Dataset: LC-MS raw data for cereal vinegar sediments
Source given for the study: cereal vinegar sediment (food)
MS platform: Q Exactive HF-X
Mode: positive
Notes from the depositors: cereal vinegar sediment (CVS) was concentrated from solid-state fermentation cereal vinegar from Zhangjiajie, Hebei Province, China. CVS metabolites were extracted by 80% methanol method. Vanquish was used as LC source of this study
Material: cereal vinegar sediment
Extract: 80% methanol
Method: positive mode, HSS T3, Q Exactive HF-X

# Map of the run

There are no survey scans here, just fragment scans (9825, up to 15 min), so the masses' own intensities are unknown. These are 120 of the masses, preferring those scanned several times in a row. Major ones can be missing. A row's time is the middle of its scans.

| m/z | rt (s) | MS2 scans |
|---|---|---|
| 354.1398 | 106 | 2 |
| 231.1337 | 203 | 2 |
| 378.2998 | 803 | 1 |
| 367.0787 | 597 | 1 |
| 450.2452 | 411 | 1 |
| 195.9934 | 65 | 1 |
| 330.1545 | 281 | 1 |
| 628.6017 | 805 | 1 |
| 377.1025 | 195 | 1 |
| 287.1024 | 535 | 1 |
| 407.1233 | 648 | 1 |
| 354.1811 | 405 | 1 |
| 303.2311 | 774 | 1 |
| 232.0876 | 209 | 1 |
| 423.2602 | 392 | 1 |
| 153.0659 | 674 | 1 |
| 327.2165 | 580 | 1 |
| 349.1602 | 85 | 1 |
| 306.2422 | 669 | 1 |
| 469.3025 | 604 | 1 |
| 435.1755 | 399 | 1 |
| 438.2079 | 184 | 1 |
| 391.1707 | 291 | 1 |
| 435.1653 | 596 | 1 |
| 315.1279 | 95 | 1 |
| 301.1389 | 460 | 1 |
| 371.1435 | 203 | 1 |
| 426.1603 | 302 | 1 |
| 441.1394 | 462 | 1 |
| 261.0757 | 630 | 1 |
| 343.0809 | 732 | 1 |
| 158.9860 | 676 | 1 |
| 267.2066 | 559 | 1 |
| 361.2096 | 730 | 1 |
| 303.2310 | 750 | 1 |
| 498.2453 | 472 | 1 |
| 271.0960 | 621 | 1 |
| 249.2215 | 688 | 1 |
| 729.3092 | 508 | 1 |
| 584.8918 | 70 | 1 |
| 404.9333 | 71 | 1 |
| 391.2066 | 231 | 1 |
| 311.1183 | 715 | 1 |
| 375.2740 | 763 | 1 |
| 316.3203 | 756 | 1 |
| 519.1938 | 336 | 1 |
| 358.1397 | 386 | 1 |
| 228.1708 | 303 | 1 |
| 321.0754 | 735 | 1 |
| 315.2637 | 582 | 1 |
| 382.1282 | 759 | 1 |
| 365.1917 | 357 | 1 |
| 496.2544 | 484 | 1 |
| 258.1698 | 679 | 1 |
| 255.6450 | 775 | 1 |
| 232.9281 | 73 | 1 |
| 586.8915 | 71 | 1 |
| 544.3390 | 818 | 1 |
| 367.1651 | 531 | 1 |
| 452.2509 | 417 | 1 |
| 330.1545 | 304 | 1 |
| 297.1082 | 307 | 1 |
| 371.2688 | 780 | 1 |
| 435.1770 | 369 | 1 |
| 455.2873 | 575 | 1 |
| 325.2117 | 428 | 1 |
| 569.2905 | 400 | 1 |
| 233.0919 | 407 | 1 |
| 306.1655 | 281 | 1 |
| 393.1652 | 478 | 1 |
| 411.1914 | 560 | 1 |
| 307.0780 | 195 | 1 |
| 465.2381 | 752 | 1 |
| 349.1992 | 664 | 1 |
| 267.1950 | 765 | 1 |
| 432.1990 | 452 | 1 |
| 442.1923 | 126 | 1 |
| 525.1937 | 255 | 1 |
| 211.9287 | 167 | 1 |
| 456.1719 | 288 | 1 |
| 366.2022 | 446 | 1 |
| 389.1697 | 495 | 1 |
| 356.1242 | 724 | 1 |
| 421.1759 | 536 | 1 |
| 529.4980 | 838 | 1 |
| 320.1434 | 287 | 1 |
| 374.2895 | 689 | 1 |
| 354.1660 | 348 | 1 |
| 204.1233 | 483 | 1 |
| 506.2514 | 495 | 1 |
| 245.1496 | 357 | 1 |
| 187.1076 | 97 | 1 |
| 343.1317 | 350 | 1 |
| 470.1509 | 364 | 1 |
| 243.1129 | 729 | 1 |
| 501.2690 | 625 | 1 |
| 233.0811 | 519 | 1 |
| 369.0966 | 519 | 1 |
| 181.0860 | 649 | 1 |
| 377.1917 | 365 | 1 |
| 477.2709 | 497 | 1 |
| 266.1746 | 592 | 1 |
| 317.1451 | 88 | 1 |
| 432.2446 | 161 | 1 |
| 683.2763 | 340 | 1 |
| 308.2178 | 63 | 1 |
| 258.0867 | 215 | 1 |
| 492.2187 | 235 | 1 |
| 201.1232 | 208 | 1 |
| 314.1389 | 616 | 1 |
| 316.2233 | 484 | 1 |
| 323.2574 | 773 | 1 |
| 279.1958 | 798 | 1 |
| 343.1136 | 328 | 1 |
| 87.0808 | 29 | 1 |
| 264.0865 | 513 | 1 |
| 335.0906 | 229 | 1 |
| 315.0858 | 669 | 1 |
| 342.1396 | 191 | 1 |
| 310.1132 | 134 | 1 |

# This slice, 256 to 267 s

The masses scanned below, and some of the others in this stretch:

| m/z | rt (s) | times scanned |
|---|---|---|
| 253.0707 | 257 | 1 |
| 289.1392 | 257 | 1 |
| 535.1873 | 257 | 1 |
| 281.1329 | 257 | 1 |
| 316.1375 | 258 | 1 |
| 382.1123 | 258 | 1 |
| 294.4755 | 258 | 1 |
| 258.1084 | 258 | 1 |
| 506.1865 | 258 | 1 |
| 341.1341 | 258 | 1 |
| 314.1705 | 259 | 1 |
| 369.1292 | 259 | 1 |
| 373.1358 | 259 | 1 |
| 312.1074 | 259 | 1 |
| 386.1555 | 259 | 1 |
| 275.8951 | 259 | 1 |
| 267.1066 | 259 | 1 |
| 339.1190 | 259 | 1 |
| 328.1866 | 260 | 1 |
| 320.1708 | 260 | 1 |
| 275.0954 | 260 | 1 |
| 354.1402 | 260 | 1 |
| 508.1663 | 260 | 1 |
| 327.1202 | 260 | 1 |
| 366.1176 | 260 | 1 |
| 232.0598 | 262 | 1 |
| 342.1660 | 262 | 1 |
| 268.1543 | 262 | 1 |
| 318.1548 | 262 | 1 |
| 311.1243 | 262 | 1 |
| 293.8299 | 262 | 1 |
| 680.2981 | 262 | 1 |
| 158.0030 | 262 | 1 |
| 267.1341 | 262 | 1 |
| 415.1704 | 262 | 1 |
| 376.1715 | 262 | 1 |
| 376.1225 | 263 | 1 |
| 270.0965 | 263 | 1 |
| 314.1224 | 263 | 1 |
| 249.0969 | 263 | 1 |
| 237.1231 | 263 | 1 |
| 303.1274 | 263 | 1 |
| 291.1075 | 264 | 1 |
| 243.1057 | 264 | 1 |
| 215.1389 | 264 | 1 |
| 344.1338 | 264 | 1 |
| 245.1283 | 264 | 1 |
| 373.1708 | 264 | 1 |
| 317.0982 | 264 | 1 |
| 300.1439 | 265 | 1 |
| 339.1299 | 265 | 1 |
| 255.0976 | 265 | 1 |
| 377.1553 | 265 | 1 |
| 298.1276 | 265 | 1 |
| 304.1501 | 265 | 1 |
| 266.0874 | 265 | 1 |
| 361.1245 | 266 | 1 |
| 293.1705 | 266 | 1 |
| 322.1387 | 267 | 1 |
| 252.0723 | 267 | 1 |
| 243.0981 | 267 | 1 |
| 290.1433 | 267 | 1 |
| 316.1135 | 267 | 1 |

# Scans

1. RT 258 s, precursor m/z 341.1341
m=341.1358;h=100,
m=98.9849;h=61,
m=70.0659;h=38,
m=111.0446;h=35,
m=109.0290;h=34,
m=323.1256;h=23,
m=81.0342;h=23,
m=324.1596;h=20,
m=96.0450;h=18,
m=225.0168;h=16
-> Neutral losses: H2O to 323.1256. By mass alone: 111.0446 C6H7O2+, 109.0290 C6H5O2+, 96.0450 C5H6NO+, 81.0342 C5H5O+, 70.0659 C4H8N+.

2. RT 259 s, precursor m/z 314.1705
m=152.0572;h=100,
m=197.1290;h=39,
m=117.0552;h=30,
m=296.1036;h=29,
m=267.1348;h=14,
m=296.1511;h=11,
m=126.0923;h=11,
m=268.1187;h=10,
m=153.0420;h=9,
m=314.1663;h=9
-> Tentative composition C14H24N3O5+. This ion alone may not settle the call.

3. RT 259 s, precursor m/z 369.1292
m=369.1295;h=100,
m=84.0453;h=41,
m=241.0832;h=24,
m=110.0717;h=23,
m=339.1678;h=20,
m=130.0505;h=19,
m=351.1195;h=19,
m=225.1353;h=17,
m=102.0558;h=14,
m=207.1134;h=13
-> Neutral losses: H2O to 351.1195. By mass alone: 130.0505 C5H8NO3+, 110.0717 C5H8N3+, 102.0558 C4H8NO2+, 84.0453 C4H6NO+.

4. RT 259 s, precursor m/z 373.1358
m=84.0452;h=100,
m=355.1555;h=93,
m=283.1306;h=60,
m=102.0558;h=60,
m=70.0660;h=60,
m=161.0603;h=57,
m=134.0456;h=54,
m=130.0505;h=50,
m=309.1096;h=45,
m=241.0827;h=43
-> Tentative composition C14H21N4O8+. (p = 0.86).
Peaks:
  70.0660: C4H8N+
  84.0452: C4H6NO+
  102.0558: C4H8NO2+
  130.0505: C5H8NO3+
  134.0456: C4H8NO4+
  161.0603: C10H9O2+
  241.0827: C10H13N2O5+
  283.1306: C13H19N2O5+

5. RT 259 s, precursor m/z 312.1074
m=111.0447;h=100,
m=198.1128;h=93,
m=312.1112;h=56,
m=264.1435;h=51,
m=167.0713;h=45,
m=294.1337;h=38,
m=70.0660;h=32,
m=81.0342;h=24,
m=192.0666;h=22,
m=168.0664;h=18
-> By mass alone: 168.0664 C8H10NO3+, 167.0713 C9H11O3+, 111.0447 C6H7O2+, 81.0342 C5H5O+, 70.0660 C4H8N+.

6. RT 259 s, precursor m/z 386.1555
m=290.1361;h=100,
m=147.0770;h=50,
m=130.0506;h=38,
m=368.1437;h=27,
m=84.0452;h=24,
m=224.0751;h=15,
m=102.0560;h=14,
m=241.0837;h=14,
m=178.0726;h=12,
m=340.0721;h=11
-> Candidate ion formulas, none certain: C16H24N3O8+ 0.82. The first would be C16H23N3O8 as [M+H]+. Under C16H24N3O8+: fragment formulas: 290.1361 C11H20N3O6+, 241.0837 C10H13N2O5+, 178.0726 C6H12NO5+, 147.0770 C5H11N2O3+, 130.0506 C5H8NO3+, 102.0560 C4H8NO2+, 84.0452 C4H6NO+.

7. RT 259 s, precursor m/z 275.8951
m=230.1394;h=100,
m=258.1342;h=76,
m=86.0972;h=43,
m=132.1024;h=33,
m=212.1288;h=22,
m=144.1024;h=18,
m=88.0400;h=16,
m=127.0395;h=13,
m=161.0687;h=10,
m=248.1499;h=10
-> Not annotated.

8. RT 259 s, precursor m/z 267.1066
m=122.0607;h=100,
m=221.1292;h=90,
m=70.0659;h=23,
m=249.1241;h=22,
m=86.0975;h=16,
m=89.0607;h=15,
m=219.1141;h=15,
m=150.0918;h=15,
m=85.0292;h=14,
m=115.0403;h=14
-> By mass alone: 89.0607 C4H9O2+, 85.0292 C4H5O2+, 70.0659 C4H8N+.

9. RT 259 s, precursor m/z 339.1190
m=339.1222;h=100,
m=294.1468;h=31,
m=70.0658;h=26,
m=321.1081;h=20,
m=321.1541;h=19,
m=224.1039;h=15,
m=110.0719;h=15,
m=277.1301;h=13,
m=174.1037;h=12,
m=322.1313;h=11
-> By mass alone: 110.0719 C5H8N3+, 70.0658 C4H8N+.

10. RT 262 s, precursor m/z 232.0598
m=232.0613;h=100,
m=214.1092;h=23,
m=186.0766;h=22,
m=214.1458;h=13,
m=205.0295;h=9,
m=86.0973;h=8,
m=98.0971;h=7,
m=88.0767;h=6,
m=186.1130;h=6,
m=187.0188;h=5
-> By mass alone: 88.0767 C4H10NO+.

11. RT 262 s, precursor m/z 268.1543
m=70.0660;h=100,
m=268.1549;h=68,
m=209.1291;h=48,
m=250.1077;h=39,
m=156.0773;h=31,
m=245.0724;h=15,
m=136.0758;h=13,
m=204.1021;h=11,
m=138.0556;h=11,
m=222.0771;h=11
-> By mass alone: 138.0556 C7H8NO2+, 70.0660 C4H8N+.

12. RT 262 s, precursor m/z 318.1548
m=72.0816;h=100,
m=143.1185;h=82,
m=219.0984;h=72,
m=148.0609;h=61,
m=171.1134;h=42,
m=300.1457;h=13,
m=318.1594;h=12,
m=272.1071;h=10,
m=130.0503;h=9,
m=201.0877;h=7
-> Neutral losses: H2O to 300.1457. By mass alone: 171.1134 C8H15N2O2+, 143.1185 C7H15N2O+, 130.0503 C5H8NO3+, 72.0816 C4H10N+.

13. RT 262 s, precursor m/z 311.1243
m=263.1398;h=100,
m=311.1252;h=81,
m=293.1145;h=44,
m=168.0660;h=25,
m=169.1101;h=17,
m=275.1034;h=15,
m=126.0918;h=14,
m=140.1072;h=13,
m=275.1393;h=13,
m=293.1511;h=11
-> Tentative composition C14H19N2O6+. This ion alone may not settle the call. (p = 0.85).
Peaks:
  126.0918: C7H12NO+
  140.1072: C8H14NO+
  168.0660: C8H10NO3+
  275.1034: C14H15N2O4+
  293.1145: C14H17N2O5+
  311.1252: C14H19N2O6+ precursor

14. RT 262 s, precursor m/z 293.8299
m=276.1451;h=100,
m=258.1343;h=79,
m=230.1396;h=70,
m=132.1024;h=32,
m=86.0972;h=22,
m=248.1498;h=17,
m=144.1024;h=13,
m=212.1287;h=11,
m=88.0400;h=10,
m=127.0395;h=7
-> By mass alone: 88.0400 C3H6NO2+, 86.0972 C5H12N+.

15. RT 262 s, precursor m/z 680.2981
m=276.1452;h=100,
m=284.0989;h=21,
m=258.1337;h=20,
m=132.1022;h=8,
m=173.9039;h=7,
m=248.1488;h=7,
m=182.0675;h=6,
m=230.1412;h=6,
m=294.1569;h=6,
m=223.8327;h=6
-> By mass alone: 132.1022 C6H14NO2+.

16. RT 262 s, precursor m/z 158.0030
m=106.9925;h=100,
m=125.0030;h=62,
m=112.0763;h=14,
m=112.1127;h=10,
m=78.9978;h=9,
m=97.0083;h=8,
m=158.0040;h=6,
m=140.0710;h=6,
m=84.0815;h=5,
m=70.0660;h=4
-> No annotation.

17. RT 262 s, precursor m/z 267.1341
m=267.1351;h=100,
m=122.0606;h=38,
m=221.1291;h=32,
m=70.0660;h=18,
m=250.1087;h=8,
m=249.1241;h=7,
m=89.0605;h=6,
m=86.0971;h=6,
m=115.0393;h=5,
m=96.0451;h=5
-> Ion C13H19N2O4+, likely [M+H]+ of C13H18N2O4; structure open. (p = 0.71). Likely class: Carboxylic acids and derivatives.
Peaks:
  70.0660: C4H8N+
  86.0971: C5H12N+
  89.0605: C4H9O2+
  96.0451: C5H6NO+
  115.0393: C5H7O3+
  122.0606: C7H8NO+
  221.1291: C12H17N2O2+
  249.1241: C13H17N2O3+
  250.1087: C13H16NO4+
  267.1351: C13H19N2O4+ precursor

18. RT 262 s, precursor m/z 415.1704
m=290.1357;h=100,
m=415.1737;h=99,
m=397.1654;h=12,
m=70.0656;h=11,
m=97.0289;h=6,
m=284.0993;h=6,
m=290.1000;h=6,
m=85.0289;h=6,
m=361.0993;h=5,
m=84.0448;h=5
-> By mass alone: 97.0289 C5H5O2+, 85.0289 C4H5O2+, 84.0448 C4H6NO+, 70.0656 C4H8N+.

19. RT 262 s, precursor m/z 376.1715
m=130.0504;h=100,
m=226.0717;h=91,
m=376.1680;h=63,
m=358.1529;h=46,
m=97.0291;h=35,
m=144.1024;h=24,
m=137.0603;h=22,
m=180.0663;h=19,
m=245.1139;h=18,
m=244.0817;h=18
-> By mass alone: 144.1024 C7H14NO2+, 130.0504 C5H8NO3+, 97.0291 C5H5O2+.

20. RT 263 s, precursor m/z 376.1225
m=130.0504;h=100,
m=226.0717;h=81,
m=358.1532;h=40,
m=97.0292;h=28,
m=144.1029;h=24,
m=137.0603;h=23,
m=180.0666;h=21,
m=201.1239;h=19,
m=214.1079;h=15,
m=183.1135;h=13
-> By mass alone: 144.1029 C7H14NO2+, 130.0504 C5H8NO3+, 97.0292 C5H5O2+.

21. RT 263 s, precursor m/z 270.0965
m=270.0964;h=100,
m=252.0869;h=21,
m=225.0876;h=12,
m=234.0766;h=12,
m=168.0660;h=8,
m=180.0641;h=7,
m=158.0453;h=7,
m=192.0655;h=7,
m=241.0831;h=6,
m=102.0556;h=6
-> Neutral losses: H2O to 252.0869, 2 H2O to 234.0766. By mass alone: 102.0556 C4H8NO2+.

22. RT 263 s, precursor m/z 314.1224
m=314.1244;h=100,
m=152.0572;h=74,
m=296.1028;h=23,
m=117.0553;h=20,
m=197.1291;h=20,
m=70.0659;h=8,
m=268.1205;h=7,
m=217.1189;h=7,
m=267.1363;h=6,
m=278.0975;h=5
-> Tentative composition C14H20NO7+. This ion alone may not settle the call.

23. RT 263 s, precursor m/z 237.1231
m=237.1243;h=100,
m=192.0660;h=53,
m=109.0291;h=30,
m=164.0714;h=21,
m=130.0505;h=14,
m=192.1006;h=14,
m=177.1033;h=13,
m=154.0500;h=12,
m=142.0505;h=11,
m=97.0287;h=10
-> The ion is C12H17N2O3+. (p = 1.00).
Peaks:
  97.0287: C5H5O2+
  109.0291: C6H5O2+
  130.0505: C5H8NO3+
  142.0505: C6H8NO3+
  154.0500: C7H8NO3+
  164.0714: C9H10NO2+
  177.1033: C10H13N2O+
  192.0660: C10H10NO3+
  237.1243: C12H17N2O3+ precursor

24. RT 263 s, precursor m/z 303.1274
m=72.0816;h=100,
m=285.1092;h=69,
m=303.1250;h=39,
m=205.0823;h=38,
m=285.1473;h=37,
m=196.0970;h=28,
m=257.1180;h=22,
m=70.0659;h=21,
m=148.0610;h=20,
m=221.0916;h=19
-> By mass alone: 72.0816 C4H10N+, 70.0659 C4H8N+.

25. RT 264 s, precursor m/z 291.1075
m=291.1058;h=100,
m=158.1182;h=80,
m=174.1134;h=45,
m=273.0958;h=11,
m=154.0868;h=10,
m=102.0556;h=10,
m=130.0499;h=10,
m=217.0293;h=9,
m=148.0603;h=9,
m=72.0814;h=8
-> By mass alone: 154.0868 C8H12NO2+, 130.0499 C5H8NO3+, 102.0556 C4H8NO2+, 72.0814 C4H10N+.

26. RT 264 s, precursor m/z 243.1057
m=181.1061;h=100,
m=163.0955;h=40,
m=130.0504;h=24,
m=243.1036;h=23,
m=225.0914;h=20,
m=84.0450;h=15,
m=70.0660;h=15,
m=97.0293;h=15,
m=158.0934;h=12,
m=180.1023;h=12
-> Tentative composition C11H16NO5+. What was isolated is the M+1 isotope of that ion.

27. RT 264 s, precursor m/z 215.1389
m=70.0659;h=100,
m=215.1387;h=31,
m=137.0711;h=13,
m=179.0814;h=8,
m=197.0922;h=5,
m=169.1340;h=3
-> The ion is C10H19N2O3+. (p = 1.00). Likely class: Carboxylic acids and derivatives.
Peaks:
  70.0659: C4H8N+
  137.0711: C7H9N2O+
  215.1387: C10H19N2O3+ precursor

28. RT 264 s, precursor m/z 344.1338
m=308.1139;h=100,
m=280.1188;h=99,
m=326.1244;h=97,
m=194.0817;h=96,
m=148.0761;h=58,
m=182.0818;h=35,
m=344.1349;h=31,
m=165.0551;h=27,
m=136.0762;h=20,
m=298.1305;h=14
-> Likely N-Fructosyl tyrosine, O=C(O)C(Cc1ccc(O)cc1)NCC1(O)OC(CO)C(O)C1O or a close isomer (C15H21NO8, [M+H]+). (p = 0.86).
Candidates for C15H21NO8 [M+H]+, with the chance of each:
  26% N-Fructosyl tyrosine, O=C(O)C(Cc1ccc(O)cc1)NCC1(O)OC(CO)C(O)C1O
  15% N-(1-deoxy-fructopyranos-1-yl)-tyrosine betaine, O=C(O)C(Cc1ccc(O)cc1)NCC1(O)OCC(O)C(O)C1O
  3% O=C(O)C(Cc1ccc(O)cc1)NCC(=O)C(O)C(O)C(O)CO
  56% none of these
Peaks:
  136.0762: C8H10NO+
  148.0761: C9H10NO+
  165.0551: C9H9O3+
  182.0818: C9H12NO3+
  194.0817: C10H12NO3+
  280.1188: C14H18NO5+
  298.1305: C14H20NO6+
  308.1139: C15H18NO6+
  326.1244: C15H20NO7+
  344.1349: C15H22NO8+ precursor

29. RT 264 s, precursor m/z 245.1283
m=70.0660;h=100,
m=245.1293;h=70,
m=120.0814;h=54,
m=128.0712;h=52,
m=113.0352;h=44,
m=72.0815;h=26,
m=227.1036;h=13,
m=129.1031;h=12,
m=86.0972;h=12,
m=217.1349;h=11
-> Likely cyclo(L-Phe-D-Pro), O=C1NC(Cc2ccccc2)C(=O)N2CCCC12 or a close isomer (C14H16N2O2, [M+H]+). (p = 0.80).
Peaks:
  70.0660: C4H8N+
  72.0815: C4H10N+
  86.0972: C5H12N+
  113.0352: C4H5N2O2+
  120.0814: C8H10N+
  128.0712: C6H10NO2+
  129.1031: C6H13N2O+
  217.1349: C13H17N2O+
  245.1293: C14H17N2O2+ precursor

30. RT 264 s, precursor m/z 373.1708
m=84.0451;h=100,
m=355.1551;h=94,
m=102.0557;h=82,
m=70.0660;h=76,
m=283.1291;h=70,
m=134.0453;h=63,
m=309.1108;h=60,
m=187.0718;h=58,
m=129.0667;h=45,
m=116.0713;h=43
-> By mass alone: 129.0667 C5H9N2O2+, 116.0713 C5H10NO2+, 102.0557 C4H8NO2+, 84.0451 C4H6NO+, 70.0660 C4H8N+.

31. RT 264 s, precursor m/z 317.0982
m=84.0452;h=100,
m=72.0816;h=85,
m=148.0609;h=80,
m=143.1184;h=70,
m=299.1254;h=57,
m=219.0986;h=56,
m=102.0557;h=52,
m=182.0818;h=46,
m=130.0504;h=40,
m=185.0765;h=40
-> Ion C12H17N2O8+; neutral C12H16N2O8, RDBE 6; structure open.
Peaks:
  72.0816: C4H10N+
  84.0452: C4H6NO+
  102.0557: C4H8NO2+
  130.0504: C5H8NO3+
  148.0609: C5H10NO4+
  182.0818: C9H12NO3+
  219.0986: C8H15N2O5+

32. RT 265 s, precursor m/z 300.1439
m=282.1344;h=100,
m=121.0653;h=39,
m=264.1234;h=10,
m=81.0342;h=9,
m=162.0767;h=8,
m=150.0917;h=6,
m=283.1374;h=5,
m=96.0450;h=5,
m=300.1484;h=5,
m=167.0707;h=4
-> The ion is C14H22NO6+. (p = 1.00).
Peaks:
  81.0342: C5H5O+
  96.0450: C5H6NO+
  121.0653: C8H9O+
  150.0917: C9H12NO+
  162.0767: C6H12NO4+
  264.1234: C14H18NO4+
  282.1344: C14H20NO5+
  300.1484: C14H22NO6+ precursor

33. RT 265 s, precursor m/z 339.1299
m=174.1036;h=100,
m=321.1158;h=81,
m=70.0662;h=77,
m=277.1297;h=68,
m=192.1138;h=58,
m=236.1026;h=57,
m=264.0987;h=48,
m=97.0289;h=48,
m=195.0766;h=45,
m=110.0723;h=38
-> Neutral losses: C2H5NO2 to 264.0987. By mass alone: 174.1036 C10H12N3+, 97.0289 C5H5O2+.

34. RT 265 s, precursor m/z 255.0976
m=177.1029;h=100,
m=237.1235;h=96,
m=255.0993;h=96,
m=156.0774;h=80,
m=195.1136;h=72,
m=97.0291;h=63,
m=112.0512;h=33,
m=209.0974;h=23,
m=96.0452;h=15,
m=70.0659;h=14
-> Tentative composition C11H15N2O5+. (p = 0.72).
Peaks:
  70.0659: C4H8N+
  96.0452: C5H6NO+
  97.0291: C5H5O2+
  177.1029: C10H13N2O+
  255.0993: C11H15N2O5+ precursor

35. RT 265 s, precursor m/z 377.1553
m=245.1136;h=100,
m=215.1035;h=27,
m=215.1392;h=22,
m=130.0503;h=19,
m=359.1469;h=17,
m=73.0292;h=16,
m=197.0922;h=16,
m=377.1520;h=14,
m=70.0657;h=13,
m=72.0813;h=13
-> Ion C15H25N2O9+, likely [M+H]+ of C15H24N2O9; structure open. (p = 0.90).
Peaks:
  70.0657: C4H8N+
  72.0813: C4H10N+
  73.0292: C3H5O2+
  130.0503: C5H8NO3+
  197.0922: C9H13N2O3+
  215.1035: C9H15N2O4+
  215.1392: C10H19N2O3+
  245.1136: C10H17N2O5+
  359.1469: C15H23N2O8+

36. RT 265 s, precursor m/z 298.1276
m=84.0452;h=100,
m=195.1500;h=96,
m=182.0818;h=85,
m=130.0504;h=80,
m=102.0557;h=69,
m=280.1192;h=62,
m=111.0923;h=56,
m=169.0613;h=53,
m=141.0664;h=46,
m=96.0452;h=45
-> Neutral losses: H2O to 280.1192. By mass alone: 141.0664 C6H9N2O2+, 130.0504 C5H8NO3+, 111.0923 C6H11N2+, 102.0557 C4H8NO2+, 96.0452 C5H6NO+, 84.0452 C4H6NO+.

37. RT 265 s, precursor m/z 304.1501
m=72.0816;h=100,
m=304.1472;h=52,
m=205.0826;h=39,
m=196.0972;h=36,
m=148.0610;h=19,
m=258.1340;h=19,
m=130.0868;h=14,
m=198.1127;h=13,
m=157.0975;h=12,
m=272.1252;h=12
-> Neutral losses: CH4O to 272.1252. By mass alone: 130.0868 C6H12NO2+, 72.0816 C4H10N+.

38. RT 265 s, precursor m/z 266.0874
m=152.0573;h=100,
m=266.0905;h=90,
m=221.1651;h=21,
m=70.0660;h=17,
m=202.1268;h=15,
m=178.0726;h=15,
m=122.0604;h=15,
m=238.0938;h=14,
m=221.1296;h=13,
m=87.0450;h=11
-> Neutral losses: CO to 238.0938. Candidate ion formulas, none certain: C10H20NO3S2+ 0.64. The first would be C10H19NO3S2 as [M+H]+. Under C10H20NO3S2+: peaks explained: 238.0938 C9H20NO2S2+, 202.1268 C10H20NOS+, 178.0726 C7H16NS2+, 152.0573 C5H14NS2+, 122.0604 C7H8NO+, 87.0450 C4H7O2+, 70.0660 C4H8N+.

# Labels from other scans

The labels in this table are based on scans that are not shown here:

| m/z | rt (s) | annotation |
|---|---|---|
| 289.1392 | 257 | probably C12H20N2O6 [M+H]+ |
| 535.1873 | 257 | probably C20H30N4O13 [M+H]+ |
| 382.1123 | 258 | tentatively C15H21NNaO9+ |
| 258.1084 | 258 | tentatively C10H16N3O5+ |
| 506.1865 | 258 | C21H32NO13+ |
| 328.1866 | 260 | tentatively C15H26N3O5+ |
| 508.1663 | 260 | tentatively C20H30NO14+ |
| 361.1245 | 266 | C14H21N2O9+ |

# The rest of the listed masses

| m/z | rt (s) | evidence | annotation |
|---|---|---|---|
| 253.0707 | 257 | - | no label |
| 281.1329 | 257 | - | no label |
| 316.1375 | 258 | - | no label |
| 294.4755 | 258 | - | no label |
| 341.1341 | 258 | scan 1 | no label |
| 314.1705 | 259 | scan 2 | tentatively C14H24N3O5+ |
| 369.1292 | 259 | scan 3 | no label |
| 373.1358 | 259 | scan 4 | tentatively C14H21N4O8+ |
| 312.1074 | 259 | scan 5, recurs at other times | no label (perhaps background, or a peak's tail) |
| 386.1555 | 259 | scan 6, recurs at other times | no label (perhaps background, or a peak's tail) |
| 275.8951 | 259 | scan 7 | no label |
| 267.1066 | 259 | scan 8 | no label |
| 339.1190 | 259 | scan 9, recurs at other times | no label (perhaps background, or a peak's tail) |
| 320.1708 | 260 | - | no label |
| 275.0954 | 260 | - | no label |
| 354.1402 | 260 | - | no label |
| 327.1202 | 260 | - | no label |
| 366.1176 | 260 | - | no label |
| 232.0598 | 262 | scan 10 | no label |
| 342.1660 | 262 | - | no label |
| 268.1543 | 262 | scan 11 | no label |
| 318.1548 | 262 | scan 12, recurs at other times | no label (perhaps background, or a peak's tail) |
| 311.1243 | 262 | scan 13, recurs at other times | tentatively C14H19N2O6+ (perhaps background, or a peak's tail) |
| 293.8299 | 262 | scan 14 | no label |
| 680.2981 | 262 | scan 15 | no label |
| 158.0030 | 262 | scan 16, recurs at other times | no label (perhaps background, or a peak's tail) |
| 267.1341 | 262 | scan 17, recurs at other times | probably C13H18N2O4 [M+H]+ (perhaps background, or a peak's tail) |
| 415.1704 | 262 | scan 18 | no label |
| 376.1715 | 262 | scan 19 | no label |
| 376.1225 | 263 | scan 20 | no label |
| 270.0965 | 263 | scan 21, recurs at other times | no label (perhaps background, or a peak's tail) |
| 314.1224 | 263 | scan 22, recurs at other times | tentatively C14H20NO7+ (perhaps background, or a peak's tail) |
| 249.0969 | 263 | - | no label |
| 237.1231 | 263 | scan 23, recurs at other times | C12H17N2O3+ (perhaps background, or a peak's tail) |
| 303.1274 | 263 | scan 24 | no label |
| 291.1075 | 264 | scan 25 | no label |
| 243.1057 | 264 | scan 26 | perhaps an isotope peak of C11H16NO5+ |
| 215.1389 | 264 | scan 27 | C10H19N2O3+ |
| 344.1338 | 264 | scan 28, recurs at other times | likely N-Fructosyl tyrosine or an isomer, C15H21NO8 [M+H]+ (perhaps background, or a peak's tail) |
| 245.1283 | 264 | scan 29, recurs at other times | likely cyclo(L-Phe-D-Pro) or an isomer, C14H16N2O2 [M+H]+ (perhaps background, or a peak's tail) |
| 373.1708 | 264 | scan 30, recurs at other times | no label (perhaps background, or a peak's tail) |
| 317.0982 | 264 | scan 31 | C12H17N2O8+ |
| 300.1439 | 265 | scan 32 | C14H22NO6+ |
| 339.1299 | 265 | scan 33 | no label |
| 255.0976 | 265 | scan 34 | tentatively C11H15N2O5+ |
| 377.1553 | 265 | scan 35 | probably C15H24N2O9 [M+H]+ |
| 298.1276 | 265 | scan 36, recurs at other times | no label (perhaps background, or a peak's tail) |
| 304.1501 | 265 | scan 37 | no label |
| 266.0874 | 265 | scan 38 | no label |
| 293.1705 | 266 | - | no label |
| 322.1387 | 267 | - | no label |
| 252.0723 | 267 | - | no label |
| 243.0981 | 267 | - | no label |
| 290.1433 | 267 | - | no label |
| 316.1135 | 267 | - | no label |